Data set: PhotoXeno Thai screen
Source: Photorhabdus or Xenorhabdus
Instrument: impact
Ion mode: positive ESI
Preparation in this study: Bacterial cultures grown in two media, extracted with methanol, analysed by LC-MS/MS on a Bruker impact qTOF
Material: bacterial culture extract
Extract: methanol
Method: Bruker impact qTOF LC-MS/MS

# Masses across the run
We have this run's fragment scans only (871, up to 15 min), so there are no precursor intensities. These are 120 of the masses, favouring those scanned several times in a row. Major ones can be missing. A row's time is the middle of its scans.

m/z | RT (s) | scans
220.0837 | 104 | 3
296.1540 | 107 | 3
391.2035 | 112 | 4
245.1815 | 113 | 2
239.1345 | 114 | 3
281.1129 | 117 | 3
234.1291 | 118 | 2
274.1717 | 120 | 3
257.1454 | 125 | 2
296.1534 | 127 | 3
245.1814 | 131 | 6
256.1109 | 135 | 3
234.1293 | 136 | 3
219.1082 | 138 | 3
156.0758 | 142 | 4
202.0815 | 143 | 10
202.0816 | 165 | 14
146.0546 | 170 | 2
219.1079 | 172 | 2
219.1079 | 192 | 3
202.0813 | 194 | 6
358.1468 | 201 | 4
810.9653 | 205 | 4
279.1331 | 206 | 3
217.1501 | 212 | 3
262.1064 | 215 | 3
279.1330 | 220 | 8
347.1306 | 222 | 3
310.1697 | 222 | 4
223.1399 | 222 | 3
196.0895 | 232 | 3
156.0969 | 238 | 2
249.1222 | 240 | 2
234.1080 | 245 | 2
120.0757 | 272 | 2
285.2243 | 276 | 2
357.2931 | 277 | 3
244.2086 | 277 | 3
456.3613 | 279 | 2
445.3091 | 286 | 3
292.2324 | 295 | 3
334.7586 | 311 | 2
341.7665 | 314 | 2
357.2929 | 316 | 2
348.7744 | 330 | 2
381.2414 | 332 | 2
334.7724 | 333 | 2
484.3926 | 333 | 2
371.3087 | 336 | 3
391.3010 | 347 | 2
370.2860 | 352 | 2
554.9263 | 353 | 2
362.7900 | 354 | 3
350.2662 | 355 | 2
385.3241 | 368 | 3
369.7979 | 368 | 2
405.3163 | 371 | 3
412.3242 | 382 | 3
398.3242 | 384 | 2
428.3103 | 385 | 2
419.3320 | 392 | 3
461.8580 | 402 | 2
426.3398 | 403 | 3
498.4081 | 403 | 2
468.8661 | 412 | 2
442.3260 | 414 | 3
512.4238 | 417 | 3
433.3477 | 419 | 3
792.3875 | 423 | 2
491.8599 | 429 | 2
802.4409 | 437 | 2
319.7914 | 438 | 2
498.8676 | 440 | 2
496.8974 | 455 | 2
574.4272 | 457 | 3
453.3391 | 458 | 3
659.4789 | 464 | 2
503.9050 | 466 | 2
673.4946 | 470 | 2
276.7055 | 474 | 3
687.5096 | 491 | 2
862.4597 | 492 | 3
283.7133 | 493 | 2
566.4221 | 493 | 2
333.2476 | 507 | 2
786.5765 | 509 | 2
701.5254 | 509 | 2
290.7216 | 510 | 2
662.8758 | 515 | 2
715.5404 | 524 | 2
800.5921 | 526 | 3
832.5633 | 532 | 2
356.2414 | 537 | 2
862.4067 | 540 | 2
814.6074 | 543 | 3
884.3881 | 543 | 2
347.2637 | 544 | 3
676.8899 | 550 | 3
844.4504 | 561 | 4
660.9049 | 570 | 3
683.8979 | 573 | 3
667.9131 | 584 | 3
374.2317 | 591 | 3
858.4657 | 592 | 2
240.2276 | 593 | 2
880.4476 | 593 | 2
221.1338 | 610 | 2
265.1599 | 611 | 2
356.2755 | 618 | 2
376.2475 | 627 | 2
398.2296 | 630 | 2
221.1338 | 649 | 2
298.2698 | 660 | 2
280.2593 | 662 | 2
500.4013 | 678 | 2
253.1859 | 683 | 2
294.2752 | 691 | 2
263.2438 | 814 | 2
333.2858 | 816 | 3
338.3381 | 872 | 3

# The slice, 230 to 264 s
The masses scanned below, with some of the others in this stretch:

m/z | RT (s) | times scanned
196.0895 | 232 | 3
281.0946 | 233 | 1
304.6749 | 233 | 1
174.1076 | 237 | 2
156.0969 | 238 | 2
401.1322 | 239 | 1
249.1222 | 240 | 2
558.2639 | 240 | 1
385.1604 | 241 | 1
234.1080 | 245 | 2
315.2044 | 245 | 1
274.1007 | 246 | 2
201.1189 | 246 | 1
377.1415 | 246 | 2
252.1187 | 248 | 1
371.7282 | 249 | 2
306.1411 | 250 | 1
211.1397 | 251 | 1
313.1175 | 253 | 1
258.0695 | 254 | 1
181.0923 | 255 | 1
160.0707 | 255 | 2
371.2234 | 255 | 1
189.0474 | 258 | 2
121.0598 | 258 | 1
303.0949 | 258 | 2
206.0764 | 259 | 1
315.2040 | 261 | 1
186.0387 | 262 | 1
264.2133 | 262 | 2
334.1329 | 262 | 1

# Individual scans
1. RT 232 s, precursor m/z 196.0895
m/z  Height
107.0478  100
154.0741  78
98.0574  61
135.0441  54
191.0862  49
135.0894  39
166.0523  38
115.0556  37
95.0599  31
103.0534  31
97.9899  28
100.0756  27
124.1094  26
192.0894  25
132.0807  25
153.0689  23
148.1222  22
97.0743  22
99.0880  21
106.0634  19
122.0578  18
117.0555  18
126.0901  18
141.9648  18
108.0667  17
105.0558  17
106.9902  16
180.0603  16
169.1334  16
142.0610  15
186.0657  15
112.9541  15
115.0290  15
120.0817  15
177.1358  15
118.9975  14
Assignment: No annotation.

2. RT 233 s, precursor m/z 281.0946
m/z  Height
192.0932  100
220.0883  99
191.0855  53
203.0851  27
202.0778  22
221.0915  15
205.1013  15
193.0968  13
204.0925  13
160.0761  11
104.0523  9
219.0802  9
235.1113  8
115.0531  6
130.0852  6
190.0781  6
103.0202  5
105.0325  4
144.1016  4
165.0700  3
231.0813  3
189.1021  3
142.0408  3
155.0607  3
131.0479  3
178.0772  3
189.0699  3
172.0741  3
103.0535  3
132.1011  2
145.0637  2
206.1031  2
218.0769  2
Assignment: Probably not a sample metabolite as such: calcium adduct ion, CaC14H22OCl+.

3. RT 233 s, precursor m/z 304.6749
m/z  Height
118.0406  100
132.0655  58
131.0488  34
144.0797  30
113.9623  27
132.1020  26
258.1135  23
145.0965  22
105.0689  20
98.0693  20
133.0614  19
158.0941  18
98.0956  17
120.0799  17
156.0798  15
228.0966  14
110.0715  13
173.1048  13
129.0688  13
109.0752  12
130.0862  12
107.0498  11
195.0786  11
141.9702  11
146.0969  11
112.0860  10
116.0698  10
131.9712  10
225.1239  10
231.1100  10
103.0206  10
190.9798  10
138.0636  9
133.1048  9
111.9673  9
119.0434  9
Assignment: By mass alone: 98.0956 C6H12N+.

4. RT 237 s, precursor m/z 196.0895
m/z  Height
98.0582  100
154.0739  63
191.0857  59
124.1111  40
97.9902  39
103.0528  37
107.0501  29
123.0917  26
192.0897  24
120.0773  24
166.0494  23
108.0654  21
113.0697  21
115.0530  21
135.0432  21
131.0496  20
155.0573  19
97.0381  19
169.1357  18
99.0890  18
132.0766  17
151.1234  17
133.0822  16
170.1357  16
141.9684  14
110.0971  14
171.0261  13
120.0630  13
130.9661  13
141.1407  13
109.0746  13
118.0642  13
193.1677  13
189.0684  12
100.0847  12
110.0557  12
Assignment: By mass alone: 123.0917 C7H11N2+, 120.0630 C4H10NO3+, 110.0971 C7H12N+.

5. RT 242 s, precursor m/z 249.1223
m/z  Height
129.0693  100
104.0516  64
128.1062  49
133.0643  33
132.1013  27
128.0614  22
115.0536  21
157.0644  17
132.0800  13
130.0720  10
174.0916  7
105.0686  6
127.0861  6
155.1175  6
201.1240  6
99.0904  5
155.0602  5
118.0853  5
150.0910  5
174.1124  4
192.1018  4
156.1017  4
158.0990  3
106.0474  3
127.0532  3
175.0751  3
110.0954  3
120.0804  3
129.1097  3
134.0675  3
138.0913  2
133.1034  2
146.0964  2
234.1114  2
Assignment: By mass alone: 118.0853 C5H12NO2+, 99.0904 C5H11N2+.

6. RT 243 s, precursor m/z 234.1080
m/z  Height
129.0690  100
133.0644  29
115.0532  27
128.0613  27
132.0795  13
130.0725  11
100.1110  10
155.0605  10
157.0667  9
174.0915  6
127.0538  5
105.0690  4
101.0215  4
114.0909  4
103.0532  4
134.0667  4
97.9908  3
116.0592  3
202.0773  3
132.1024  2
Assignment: Tentative composition C13H16NO3+. This scan alone may not settle the call.
Fragment ions:
101.0215 C4H5O3+ (loss of C9H11N)
105.0690 C8H9+ (loss of C5H7NO3)
115.0532 C9H7+ (loss of C4H9NO3)
127.0538 C10H7+ (loss of C3H9NO3)
129.0690 C10H9+ (loss of C3H7NO3)
132.0795 C9H10N+ (loss of C4H6O3)
133.0644 C9H9O+ (loss of C4H7NO2)
174.0915 C11H12NO+ (loss of C2H4O2)

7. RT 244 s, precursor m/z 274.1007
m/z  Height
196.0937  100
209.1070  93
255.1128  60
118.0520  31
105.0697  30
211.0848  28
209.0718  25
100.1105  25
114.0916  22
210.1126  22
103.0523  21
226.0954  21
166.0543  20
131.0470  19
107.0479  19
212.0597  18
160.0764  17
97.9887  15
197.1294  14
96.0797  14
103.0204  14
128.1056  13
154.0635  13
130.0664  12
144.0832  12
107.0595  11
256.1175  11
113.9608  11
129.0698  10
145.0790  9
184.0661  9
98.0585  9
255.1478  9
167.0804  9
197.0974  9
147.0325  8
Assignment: By mass alone: 105.0697 C8H9+, 100.1105 C6H14N+.

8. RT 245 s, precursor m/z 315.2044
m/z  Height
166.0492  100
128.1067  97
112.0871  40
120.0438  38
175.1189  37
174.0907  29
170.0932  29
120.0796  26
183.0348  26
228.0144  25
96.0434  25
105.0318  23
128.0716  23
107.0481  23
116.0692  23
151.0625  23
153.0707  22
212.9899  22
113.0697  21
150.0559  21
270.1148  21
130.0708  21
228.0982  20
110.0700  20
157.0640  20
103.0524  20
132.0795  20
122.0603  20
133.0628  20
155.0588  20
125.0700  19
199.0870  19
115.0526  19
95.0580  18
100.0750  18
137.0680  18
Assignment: By mass alone: 128.0716 C6H10NO2+, 116.0692 C5H10NO2+.

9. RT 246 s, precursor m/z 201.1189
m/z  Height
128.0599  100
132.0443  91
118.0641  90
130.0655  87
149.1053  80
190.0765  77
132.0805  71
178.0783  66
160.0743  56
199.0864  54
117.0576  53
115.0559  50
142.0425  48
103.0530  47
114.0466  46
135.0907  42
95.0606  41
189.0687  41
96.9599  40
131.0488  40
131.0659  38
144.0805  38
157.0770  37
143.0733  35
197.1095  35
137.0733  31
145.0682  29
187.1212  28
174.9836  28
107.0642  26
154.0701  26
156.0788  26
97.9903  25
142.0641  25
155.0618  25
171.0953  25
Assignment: By mass alone: 95.0606 C5H7N2+.

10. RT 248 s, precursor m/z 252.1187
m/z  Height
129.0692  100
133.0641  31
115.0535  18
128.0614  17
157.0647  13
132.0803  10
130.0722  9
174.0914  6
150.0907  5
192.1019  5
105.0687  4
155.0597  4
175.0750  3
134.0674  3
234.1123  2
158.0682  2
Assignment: Tentative composition C13H18NO4+. This ion alone may not settle the call.
Fragment ions:
105.0687 C8H9+ (loss of C5H9NO4)
115.0535 C9H7+ (loss of C4H11NO4)
129.0692 C10H9+ (loss of C3H9NO4)
132.0803 C9H10N+ (loss of C4H8O4)
133.0641 C9H9O+ (loss of C4H9NO3)
150.0907 C9H12NO+ (loss of C4H6O3)
157.0647 C11H9O+
174.0914 C11H12NO+ (loss of C2H6O3)
192.1019 C11H14NO2+ (loss of C2H4O2)

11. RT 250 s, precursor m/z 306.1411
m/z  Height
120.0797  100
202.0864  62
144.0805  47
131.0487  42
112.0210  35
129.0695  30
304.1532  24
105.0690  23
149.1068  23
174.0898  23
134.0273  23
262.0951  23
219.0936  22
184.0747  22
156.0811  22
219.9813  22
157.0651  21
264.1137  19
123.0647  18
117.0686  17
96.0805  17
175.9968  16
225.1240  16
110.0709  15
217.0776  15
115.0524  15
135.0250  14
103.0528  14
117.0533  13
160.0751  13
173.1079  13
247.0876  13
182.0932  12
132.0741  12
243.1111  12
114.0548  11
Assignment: By mass alone: 117.0533 C5H9O3+, 114.0548 C5H8NO2+. Formula candidates: C13H25NO5P+, score 0.10.

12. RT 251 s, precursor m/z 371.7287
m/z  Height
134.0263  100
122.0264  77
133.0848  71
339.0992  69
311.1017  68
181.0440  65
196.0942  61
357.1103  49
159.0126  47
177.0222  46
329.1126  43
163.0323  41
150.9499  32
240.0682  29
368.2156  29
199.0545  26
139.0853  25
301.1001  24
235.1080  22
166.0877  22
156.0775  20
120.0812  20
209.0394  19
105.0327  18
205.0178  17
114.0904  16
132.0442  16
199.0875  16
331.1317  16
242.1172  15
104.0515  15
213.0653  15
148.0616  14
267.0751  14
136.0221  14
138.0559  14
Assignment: No annotation.

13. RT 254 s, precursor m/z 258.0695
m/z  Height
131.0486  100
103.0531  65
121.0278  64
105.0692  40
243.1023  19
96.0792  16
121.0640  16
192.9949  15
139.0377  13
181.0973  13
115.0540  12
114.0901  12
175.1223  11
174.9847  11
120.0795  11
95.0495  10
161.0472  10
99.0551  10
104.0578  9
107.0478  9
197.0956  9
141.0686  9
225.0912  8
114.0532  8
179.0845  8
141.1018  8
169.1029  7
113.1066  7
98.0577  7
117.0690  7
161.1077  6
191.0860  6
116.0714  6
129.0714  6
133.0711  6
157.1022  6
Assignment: Formula candidates: C9H12N3O6+, score 0.38.

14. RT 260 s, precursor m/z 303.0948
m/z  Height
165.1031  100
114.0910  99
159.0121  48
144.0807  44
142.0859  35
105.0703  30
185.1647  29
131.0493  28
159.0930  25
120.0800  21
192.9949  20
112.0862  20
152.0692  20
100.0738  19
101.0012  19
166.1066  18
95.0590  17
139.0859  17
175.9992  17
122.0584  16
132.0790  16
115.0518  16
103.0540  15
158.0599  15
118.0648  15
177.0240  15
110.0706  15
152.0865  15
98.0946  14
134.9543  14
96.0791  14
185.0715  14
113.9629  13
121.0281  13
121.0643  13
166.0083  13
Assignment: By mass alone: 98.0946 C6H12N+.

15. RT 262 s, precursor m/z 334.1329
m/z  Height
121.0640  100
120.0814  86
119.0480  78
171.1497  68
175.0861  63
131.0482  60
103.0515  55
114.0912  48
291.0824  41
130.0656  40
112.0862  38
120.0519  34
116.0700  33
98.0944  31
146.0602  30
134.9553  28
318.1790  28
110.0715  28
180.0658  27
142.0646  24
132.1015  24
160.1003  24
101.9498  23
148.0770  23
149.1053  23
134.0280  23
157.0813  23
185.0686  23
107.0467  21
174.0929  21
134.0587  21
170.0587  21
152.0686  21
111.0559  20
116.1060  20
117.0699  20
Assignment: By mass alone: 116.0700 C5H10NO2+, 111.0559 C5H7N2O+, 98.0944 C6H12N+. Formula candidates: C11H20N5O7+, score 0.11.

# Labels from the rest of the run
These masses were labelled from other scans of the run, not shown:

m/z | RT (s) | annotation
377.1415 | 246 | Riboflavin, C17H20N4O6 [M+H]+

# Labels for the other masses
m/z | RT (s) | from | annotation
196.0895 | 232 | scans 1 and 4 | not assigned
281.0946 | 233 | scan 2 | probably a calcium adduct ion
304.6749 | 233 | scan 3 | not assigned
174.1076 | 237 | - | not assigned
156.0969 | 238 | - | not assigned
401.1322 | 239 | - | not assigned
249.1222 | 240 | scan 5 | not assigned
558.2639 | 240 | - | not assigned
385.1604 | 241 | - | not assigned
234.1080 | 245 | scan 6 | tentatively C13H16NO3+
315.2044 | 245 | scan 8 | not assigned
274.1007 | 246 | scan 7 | not assigned
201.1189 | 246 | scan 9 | not assigned
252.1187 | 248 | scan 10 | tentatively C13H18NO4+
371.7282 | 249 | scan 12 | not assigned
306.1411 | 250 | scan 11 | not assigned
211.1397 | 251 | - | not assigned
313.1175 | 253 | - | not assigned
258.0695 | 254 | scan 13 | not assigned
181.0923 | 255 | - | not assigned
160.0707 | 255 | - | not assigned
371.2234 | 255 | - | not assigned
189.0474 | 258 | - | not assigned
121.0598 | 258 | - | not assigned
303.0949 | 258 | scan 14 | not assigned
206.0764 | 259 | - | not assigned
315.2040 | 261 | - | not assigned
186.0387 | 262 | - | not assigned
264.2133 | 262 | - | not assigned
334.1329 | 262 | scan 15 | not assigned